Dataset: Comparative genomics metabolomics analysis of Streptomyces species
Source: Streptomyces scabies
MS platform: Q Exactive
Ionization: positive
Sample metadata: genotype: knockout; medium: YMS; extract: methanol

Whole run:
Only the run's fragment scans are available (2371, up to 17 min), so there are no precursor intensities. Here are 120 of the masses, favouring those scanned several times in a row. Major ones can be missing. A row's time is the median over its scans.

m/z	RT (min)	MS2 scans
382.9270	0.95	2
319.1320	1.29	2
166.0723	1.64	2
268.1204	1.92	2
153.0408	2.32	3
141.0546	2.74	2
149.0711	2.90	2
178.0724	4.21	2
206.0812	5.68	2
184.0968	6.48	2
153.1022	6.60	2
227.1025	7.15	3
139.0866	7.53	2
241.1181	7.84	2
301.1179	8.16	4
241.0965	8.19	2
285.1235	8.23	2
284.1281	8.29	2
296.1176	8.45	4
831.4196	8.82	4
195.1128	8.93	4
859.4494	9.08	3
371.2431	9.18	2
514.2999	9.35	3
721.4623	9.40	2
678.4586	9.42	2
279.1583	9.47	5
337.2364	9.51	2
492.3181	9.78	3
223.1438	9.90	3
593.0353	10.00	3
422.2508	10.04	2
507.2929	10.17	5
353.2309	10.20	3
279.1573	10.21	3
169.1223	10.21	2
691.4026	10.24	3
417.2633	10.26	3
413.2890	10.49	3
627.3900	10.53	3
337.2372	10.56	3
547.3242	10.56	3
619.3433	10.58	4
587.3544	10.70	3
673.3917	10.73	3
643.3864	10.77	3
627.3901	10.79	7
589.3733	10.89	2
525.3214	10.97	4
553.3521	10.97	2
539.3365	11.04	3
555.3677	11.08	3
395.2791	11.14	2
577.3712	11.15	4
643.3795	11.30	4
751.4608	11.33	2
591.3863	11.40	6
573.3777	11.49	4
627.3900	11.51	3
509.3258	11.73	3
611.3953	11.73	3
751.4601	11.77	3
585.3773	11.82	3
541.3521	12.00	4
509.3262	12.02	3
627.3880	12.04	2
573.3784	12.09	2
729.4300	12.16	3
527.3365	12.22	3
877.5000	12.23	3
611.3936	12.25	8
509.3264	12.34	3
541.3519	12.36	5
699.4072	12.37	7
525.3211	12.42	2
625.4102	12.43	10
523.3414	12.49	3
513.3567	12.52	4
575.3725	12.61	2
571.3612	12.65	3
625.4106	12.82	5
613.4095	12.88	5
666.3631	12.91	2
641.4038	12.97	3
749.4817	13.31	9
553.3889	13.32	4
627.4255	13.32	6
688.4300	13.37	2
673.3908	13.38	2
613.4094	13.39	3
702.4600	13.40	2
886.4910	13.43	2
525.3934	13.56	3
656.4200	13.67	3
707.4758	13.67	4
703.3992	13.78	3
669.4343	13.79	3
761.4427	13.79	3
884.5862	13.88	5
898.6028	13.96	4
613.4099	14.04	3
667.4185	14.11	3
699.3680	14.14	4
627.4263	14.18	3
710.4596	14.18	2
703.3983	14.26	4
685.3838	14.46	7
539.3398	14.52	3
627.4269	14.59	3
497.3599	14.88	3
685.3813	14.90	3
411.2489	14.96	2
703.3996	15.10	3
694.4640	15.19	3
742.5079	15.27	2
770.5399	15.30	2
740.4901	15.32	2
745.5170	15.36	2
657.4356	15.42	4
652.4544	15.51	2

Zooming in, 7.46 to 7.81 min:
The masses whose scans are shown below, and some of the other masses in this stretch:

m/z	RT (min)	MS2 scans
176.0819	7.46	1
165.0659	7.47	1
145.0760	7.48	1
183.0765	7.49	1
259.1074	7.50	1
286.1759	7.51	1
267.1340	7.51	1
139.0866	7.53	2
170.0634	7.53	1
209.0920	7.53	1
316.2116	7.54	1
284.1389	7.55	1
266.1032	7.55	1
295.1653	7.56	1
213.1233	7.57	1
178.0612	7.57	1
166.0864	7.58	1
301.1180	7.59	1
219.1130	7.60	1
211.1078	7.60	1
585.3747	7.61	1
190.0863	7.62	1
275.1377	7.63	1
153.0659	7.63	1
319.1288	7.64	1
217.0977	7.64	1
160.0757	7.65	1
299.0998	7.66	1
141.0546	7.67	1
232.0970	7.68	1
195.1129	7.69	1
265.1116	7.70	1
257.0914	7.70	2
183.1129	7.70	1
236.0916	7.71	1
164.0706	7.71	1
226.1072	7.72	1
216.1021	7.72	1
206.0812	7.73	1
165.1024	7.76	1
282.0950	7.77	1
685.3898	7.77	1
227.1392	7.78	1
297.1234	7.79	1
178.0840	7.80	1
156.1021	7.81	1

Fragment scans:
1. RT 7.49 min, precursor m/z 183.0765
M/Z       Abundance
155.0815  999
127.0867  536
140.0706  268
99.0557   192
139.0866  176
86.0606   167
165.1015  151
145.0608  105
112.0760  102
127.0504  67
The ion is C8H11N2O3+.
Peak formulas, by exact mass: m/z 86.0606 C4H8NO+ (C4H3NO2 lost); m/z 99.0557 C4H7N2O+ (C4H4O2 lost); m/z 112.0760 C6H10NO+ (C2HNO2 lost); m/z 127.0504 C5H7N2O2+ (C3H4O lost); m/z 127.0867 C6H11N2O+ (C2O2 lost); m/z 139.0866 C7H11N2O+ (CO2 lost); m/z 140.0706 C7H10NO2+ (HNCO lost); m/z 145.0608 C5H9N2O3+ (C3H2 lost); m/z 155.0815 C7H11N2O2+ (CO lost)

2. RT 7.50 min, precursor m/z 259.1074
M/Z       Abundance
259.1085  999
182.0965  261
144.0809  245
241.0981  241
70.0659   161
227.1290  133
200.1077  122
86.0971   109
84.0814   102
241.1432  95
Tentative composition C14H15N2O3+.
Peak formulas, by exact mass: m/z 70.0659 C4H8N+ (C10H7NO3 lost); m/z 84.0814 C5H10N+ (C9H5NO3 lost); m/z 144.0809 C10H10N+ (C4H5NO3 lost); m/z 182.0965 C13H12N+ (CH3NO3 lost); m/z 200.1077 C13H14NO+ (CHNO2 lost); m/z 241.0981 C14H13N2O2+ (H2O lost); m/z 259.1085 C14H15N2O3+ (precursor)

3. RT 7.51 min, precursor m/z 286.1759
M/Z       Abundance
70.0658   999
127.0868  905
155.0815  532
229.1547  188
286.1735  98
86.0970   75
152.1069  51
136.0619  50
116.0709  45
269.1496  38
C13H24N3O4+; most likely C13H23N3O4 as [M+H]+. No structure assigned.
Peak formulas, by exact mass: m/z 70.0658 C4H8N+; m/z 86.0970 C5H12N+; m/z 116.0709 C5H10NO2+ (C8H14N2O2 lost); m/z 127.0868 C6H11N2O+ (C7H13NO3 lost); m/z 152.1069 C9H14NO+ (C4H10N2O3 lost); m/z 155.0815 C7H11N2O2+ (C6H13NO2 lost); m/z 229.1547 C11H21N2O3+ (C2H3NO lost); m/z 286.1735 C13H24N3O4+ (precursor)
Chance of each structure for C13H23N3O4 [M+H]+: Gly-Pro-Ile, CCC(C)C(NC(=O)C1CCCN1C(=O)CN)C(=O)O: 0.16; Gly-Pro-Leu, CC(C)CC(NC(=O)C1CCCN1C(=O)CN)C(=O)O: 0.10; other: 0.74

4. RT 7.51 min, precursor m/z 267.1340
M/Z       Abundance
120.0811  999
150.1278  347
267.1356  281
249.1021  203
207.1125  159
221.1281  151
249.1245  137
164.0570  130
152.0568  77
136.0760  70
C13H19N2O4+; most likely C13H18N2O4 as [M+H]+. No structure assigned. Likely class: Carboxylic acids and derivatives.
Peak formulas, by exact mass: m/z 120.0811 C8H10N+ (C5H9NO4 lost); m/z 136.0760 C8H10NO+ (C5H9NO3 lost); m/z 150.1278 C10H16N+ (C3H3NO4 lost); m/z 207.1125 C11H15N2O2+ (C2H4O2 lost); m/z 221.1281 C12H17N2O2+ (CH2O2 lost); m/z 249.1245 C13H17N2O3+ (H2O lost); m/z 267.1356 C13H19N2O4+ (precursor)

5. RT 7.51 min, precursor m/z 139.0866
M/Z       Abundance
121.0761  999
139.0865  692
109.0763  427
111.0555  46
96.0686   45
The ion is C7H11N2O+.
Peak formulas, by exact mass: m/z 109.0763 C6H9N2+ (CH2O lost); m/z 111.0555 C5H7N2O+ (C2H4 lost); m/z 121.0761 C7H9N2+ (H2O lost); m/z 139.0865 C7H11N2O+ (precursor)

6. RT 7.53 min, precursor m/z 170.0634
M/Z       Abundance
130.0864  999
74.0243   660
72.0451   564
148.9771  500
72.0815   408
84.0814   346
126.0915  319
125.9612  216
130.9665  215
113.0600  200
Small ions: 84.0814 C5H10N+. Often a marker: 84.0814 (lysine or pipecolate immonium); isomers are possible.

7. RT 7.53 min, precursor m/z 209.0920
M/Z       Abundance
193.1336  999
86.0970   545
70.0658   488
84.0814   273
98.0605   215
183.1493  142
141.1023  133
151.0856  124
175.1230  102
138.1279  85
Tentative composition C10H13N2O3+.

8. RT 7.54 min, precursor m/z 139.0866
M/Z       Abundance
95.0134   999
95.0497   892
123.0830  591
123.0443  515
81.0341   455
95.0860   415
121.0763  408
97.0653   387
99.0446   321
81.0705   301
Tentative composition C7H11N2O+.

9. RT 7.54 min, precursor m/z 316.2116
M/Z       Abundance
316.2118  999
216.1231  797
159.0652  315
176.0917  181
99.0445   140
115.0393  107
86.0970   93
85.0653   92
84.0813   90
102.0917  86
Tentatively COC(=O)CCC(=O)OCCN1C(C)(C)CC(O)CC1(C)C (C16H29NO5, [M+H]+).
Peak formulas, by exact mass: m/z 84.0813 C5H10N+; m/z 85.0653 C5H9O+; m/z 86.0970 C5H12N+; m/z 99.0445 C5H7O2+; m/z 102.0917 C5H12NO+; m/z 115.0393 C5H7O3+; m/z 159.0652 C7H11O4+ (C9H19NO lost); m/z 176.0917 C7H14NO4+ (C9H16O lost); m/z 216.1231 C10H18NO4+ (C6H12O lost); m/z 316.2118 C16H30NO5+ (precursor)
Chance of each structure for C16H29NO5 [M+H]+: COC(=O)CCC(=O)OCCN1C(C)(C)CC(O)CC1(C)C: 0.65; C=C(CC(=O)OC)OOCCN1C(C)(C)CC(O)CC1(C)C: 0.06; COC(=O)CCC(=O)OCCN1C(C)(C)CCC(O)C1(C)C: 0.03; other: 0.26

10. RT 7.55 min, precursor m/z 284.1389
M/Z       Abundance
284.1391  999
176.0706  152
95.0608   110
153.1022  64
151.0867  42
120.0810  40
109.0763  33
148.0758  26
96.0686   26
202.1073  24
The ion is C16H18N3O2+.
Peak formulas, by exact mass: m/z 95.0608 C5H7N2+ (C11H11NO2 lost); m/z 109.0763 C6H9N2+ (C10H9NO2 lost); m/z 120.0810 C8H10N+ (C8H8N2O2 lost); m/z 148.0758 C9H10NO+ (C7H8N2O lost); m/z 151.0867 C8H11N2O+ (C8H7NO lost); m/z 153.1022 C8H13N2O+ (C8H5NO lost); m/z 176.0706 C10H10NO2+ (C6H8N2 lost); m/z 284.1391 C16H18N3O2+ (precursor)

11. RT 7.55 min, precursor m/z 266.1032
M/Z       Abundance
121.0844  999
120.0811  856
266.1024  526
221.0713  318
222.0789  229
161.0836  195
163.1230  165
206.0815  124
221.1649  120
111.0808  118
Losses from the precursor: C2H4O2 to 206.0815. Small ions: 120.0811 C8H10N+, 111.0808 C7H11O+. Often a marker: 120.0811 (phenylalanine immonium); isomers are possible.

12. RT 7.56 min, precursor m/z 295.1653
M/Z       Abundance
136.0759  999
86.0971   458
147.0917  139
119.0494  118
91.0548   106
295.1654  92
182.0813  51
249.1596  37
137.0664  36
[M+H]+ of C15H22N2O4; probably Ile-Tyr, CCC(C)C(N)C(=O)NC(Cc1ccc(O)cc1)C(=O)O or a near isomer. Likely class: Carboxylic acids and derivatives.
Peak formulas, by exact mass: m/z 86.0971 C5H12N+; m/z 91.0548 C7H7+; m/z 119.0494 C8H7O+ (C7H16N2O3 lost); m/z 136.0759 C8H10NO+ (C7H13NO3 lost); m/z 147.0917 C9H11N2+ (C6H12O4 lost); m/z 182.0813 C9H12NO3+ (C6H11NO lost); m/z 295.1654 C15H23N2O4+ (precursor)

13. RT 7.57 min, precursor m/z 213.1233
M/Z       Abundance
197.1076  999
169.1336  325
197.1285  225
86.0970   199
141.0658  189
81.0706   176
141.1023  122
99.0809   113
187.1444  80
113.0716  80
Tentative composition C10H17N2O3+. This scan alone may not settle the call.

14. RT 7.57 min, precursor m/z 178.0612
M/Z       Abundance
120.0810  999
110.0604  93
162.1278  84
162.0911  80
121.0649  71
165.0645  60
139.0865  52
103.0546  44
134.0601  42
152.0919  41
Small ions: 121.0649 C8H9O+, 110.0604 C6H8NO+.

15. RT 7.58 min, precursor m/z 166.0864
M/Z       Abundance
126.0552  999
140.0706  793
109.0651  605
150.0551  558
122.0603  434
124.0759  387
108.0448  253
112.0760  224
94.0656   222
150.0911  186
The ion is C9H12NO2+.
Peak formulas, by exact mass: m/z 94.0656 C6H8N+ (C3H4O2 lost); m/z 108.0448 C6H6NO+ (C3H6O lost); m/z 109.0651 C7H9O+ (C2H3NO lost); m/z 112.0760 C6H10NO+ (C3H2O lost); m/z 122.0603 C7H8NO+ (C2H4O lost); m/z 124.0759 C7H10NO+ (C2H2O lost); m/z 126.0552 C6H8NO2+ (C3H4 lost); m/z 140.0706 C7H10NO2+ (C2H2 lost); m/z 150.0551 C8H8NO2+ (CH4 lost)

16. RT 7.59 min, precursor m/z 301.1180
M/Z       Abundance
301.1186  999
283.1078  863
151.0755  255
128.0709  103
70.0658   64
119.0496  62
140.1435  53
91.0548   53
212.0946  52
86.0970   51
C16H17N2O4+; most likely C16H16N2O4 as [M+H]+. No structure assigned.
Peak formulas, by exact mass: m/z 70.0658 C4H8N+; m/z 91.0548 C7H7+; m/z 119.0496 C8H7O+ (C8H10N2O3 lost); m/z 128.0709 C6H10NO2+ (C10H7NO2 lost); m/z 151.0755 C9H11O2+ (C7H6N2O2 lost); m/z 283.1078 C16H15N2O3+ (H2O lost); m/z 301.1186 C16H17N2O4+ (precursor)

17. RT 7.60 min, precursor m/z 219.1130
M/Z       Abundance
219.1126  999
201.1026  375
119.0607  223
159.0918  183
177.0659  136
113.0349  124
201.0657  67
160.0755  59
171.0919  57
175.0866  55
C12H15N2O2+; most likely C12H14N2O2 as [M+H]+. No structure assigned.
Peak formulas, by exact mass: m/z 113.0349 C4H5N2O2+ (C8H10 lost); m/z 119.0607 C7H7N2+ (C5H8O2 lost); m/z 159.0918 C10H11N2+ (C2H4O2 lost); m/z 160.0755 C10H10NO+ (C2H5NO lost); m/z 171.0919 C11H11N2+ (CH4O2 lost); m/z 175.0866 C10H11N2O+ (C2H4O lost); m/z 177.0659 C9H9N2O2+ (C3H6 lost); m/z 201.1026 C12H13N2O+ (H2O lost); m/z 219.1126 C12H15N2O2+ (precursor)
Chance of each structure for C12H14N2O2 [M+H]+: N-Acetylserotonin, CC(=O)NCCc1c[nH]c2ccc(O)cc12: 0.16; 2-(1H-indol-3-ylmethylamino)propanoic acid, CC(NCc1c[nH]c2ccccc12)C(=O)O: 0.04; other: 0.80

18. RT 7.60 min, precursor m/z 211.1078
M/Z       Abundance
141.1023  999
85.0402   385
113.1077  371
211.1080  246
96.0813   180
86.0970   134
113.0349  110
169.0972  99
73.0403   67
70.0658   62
The ion is C10H15N2O3+. Likely class: Carboxylic acids and derivatives.
Peak formulas, by exact mass: m/z 70.0658 C4H8N+ (C6H7NO3 lost); m/z 73.0403 C2H5N2O+ (C8H10O2 lost); m/z 85.0402 C3H5N2O+ (C7H10O2 lost); m/z 86.0970 C5H12N+ (C5H3NO3 lost); m/z 96.0813 C6H10N+ (C4H5NO3 lost); m/z 113.0349 C4H5N2O2+ (C6H10O lost); m/z 113.1077 C6H13N2+ (C4H2O3 lost); m/z 141.1023 C7H13N2O+ (C3H2O2 lost); m/z 169.0972 C8H13N2O2+ (C2H2O lost); m/z 211.1080 C10H15N2O3+ (precursor)

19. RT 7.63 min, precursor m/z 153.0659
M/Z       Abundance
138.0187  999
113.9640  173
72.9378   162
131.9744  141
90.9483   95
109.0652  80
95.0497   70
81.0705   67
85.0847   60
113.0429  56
Tentative composition C7H9N2O2+. Some main peaks are unassigned, so the spectrum may be mixed.

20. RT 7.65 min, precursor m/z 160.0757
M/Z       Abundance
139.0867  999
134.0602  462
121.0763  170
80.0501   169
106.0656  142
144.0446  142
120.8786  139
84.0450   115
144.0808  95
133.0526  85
Tentative composition C10H10NO+. Some main peaks are unassigned, so the spectrum may be mixed.

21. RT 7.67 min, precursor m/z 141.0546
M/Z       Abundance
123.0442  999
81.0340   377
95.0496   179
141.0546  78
C7H9O3+; most likely C7H8O3 as [M+H]+. No structure assigned.
Peak formulas, by exact mass: m/z 81.0340 C5H5O+ (C2H4O2 lost); m/z 95.0496 C6H7O+ (CH2O2 lost); m/z 123.0442 C7H7O2+ (H2O lost); m/z 141.0546 C7H9O3+ (precursor)

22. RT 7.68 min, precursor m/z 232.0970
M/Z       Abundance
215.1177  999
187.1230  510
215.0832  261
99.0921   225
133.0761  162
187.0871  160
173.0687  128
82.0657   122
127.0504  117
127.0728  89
Tentative composition C13H14NO3+. The call may need more than this one scan. Some main peaks are unassigned, so the spectrum may be mixed.

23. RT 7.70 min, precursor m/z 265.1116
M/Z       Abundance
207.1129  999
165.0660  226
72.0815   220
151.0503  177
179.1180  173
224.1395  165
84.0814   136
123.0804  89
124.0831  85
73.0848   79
Tentative composition C12H17N4OS+. The call may need more than this one scan. Some main peaks are unassigned, so the spectrum may be mixed.

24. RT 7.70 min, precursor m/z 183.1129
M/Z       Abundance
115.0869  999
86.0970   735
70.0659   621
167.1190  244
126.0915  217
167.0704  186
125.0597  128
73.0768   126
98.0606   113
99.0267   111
C9H15N2O2+; most likely C9H14N2O2 as [M+H]+. No structure assigned.
Peak formulas, by exact mass: m/z 70.0659 C4H8N+ (C5H7NO2 lost); m/z 73.0768 C3H9N2+ (C6H6O2 lost); m/z 86.0970 C5H12N+ (C4H3NO2 lost); m/z 98.0606 C5H8NO+ (C4H7NO lost); m/z 115.0869 C5H11N2O+ (C4H4O lost); m/z 125.0597 C7H9O2+ (C2H6N2 lost); m/z 126.0915 C7H12NO+ (C2H3NO lost)

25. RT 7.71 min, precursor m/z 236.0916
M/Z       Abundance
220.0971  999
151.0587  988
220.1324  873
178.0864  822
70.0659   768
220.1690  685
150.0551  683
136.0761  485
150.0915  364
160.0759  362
Tentative composition C12H14NO4+.
Peak formulas, by exact mass: m/z 70.0659 C4H8N+ (C8H6O4 lost); m/z 136.0761 C8H10NO+ (C4H4O3 lost); m/z 150.0551 C8H8NO2+ (C4H6O2 lost); m/z 150.0915 C9H12NO+ (C3H2O3 lost); m/z 160.0759 C10H10NO+ (C2H4O3 lost); m/z 178.0864 C10H12NO2+ (C2H2O2 lost)

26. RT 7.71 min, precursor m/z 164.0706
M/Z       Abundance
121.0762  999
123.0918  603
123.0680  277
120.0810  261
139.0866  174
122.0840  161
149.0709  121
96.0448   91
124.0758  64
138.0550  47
Tentative composition C9H10NO2+. Some main peaks are unassigned, so the spectrum may be mixed.

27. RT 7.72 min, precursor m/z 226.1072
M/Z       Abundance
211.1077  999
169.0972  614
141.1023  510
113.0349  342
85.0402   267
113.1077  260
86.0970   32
The ion is C11H16NO4+. This scan alone may not settle the call. Some main peaks are unassigned, so the spectrum may be mixed.

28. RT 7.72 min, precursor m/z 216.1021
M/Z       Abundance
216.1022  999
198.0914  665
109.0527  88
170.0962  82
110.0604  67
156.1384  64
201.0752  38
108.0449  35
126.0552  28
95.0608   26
C13H14NO2+; most likely C13H13NO2 as [M+H]+. No structure assigned. This scan alone may not settle the call.
Peak formulas, by exact mass: m/z 108.0449 C6H6NO+ (C7H8O lost); m/z 109.0527 C6H7NO+•; m/z 110.0604 C6H8NO+ (C7H6O lost); m/z 126.0552 C6H8NO2+ (C7H6 lost); m/z 170.0962 C12H12N+ (CH2O2 lost); m/z 198.0914 C13H12NO+ (H2O lost); m/z 216.1022 C13H14NO2+ (precursor)

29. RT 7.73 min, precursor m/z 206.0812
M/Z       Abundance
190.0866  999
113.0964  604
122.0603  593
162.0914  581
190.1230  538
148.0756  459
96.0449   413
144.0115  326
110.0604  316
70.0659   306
The ion is C11H12NO3+.
Peak formulas, by exact mass: m/z 70.0659 C4H8N+ (C7H4O3 lost); m/z 96.0449 C5H6NO+ (C6H6O2 lost); m/z 110.0604 C6H8NO+ (C5H4O2 lost); m/z 122.0603 C7H8NO+ (C4H4O2 lost); m/z 148.0756 C9H10NO+ (C2H2O2 lost); m/z 162.0914 C10H12NO+ (CO2 lost)

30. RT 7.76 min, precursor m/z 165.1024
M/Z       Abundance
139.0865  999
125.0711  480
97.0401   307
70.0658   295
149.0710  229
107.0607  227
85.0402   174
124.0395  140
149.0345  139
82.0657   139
Tentative composition C9H13N2O+.
Peak formulas, by exact mass: m/z 70.0658 C4H8N+ (C5H5NO lost); m/z 82.0657 C5H8N+ (C4H5NO lost); m/z 85.0402 C3H5N2O+ (C6H8 lost); m/z 97.0401 C4H5N2O+ (C5H8 lost); m/z 107.0607 C6H7N2+ (C3H6O lost); m/z 125.0711 C6H9N2O+ (C3H4 lost); m/z 139.0865 C7H11N2O+ (C2H2 lost); m/z 149.0710 C8H9N2O+ (CH4 lost)

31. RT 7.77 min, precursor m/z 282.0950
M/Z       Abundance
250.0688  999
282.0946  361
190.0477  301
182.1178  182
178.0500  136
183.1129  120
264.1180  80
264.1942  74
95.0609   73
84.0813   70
Tentative composition C11H17NNaO6+. Another ion of the same compound would help confirm this.
Peak formulas, by exact mass: m/z 84.0813 C5H10N+ (C6H7NaO6 lost); m/z 178.0500 C9H8NO3+; m/z 190.0477 C8H9NNaO3+ (C3H8O3 lost); m/z 250.0688 C10H13NNaO5+ (CH4O lost); m/z 282.0946 C11H17NNaO6+ (precursor)

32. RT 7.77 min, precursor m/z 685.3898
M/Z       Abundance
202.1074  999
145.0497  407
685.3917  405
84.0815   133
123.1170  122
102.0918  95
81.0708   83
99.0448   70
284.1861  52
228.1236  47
Tentative composition C34H57N2O12+.
Peak formulas, by exact mass: m/z 81.0708 C6H9+; m/z 84.0815 C5H10N+; m/z 99.0448 C5H7O2+; m/z 102.0918 C5H12NO+; m/z 123.1170 C9H15+; m/z 145.0497 C6H9O4+; m/z 202.1074 C9H16NO4+; m/z 228.1236 C11H18NO4+; m/z 284.1861 C15H26NO4+; m/z 685.3917 C34H57N2O12+ (precursor)
Chance of each structure for C34H56N2O12 [M+H]+: CC1(C)CC(OC(=O)CCC(=O)OC2CC(C)(C)N(CCOC(=O)CCC(=O)O)C(C)(C)C2)CC(C)(C)N1CCOC(=O)CCC(=O)O (in silico): 0.19; other: 0.81

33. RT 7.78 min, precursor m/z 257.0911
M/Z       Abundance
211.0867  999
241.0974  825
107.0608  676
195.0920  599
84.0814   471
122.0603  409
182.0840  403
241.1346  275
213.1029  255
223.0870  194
Losses from the precursor: CH2O2 to 211.0867. Small ions: 122.0603 C7H8NO+, 107.0608 C6H7N2+.

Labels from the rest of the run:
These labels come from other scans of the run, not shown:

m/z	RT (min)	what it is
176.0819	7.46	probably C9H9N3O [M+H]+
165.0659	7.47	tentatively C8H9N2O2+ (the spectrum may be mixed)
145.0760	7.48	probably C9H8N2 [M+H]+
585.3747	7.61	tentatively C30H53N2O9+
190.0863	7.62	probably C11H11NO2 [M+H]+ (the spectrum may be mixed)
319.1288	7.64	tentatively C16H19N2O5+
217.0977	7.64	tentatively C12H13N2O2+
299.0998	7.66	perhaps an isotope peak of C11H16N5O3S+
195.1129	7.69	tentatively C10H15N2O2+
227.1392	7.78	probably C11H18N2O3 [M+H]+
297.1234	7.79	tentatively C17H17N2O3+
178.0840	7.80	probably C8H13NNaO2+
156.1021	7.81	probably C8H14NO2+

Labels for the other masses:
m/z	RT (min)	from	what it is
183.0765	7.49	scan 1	C8H11N2O3+
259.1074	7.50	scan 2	tentatively C14H15N2O3+
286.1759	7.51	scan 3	probably C13H23N3O4 [M+H]+
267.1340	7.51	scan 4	probably C13H18N2O4 [M+H]+
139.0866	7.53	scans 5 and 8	C7H11N2O+
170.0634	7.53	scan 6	not assigned
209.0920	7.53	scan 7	tentatively C10H13N2O3+
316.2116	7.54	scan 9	tentatively COC(=O)CCC(=O)OCCN1C(C)(C)CC(O)CC1(C)C, C16H29NO5 [M+H]+, usually a lab contaminant
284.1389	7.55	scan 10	C16H18N3O2+
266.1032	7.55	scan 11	not assigned
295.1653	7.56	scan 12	likely Ile-Tyr or an isomer, C15H22N2O4 [M+H]+
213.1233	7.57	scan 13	tentatively C10H17N2O3+
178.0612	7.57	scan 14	not assigned
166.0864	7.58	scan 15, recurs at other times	C9H12NO2+ (perhaps background, or a peak's tail)
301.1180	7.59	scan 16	probably C16H16N2O4 [M+H]+
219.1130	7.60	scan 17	probably C12H14N2O2 [M+H]+
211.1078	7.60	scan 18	C10H15N2O3+
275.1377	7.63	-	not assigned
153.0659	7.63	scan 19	tentatively C7H9N2O2+ (the spectrum may be mixed)
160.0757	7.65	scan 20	tentatively C10H10NO+ (the spectrum may be mixed)
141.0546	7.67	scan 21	probably C7H8O3 [M+H]+
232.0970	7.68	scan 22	tentatively C13H14NO3+ (the spectrum may be mixed)
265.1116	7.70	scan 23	tentatively C12H17N4OS+ (the spectrum may be mixed)
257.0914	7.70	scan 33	not assigned
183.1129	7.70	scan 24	probably C9H14N2O2 [M+H]+
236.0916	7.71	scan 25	tentatively C12H14NO4+
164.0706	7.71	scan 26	tentatively C9H10NO2+ (the spectrum may be mixed)
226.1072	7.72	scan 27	probably C11H16NO4+ (the spectrum may be mixed)
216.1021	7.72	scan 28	probably C13H13NO2 [M+H]+
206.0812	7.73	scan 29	C11H12NO3+
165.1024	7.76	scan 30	tentatively C9H13N2O+
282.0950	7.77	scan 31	tentatively C11H17NNaO6+
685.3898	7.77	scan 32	tentatively C34H57N2O12+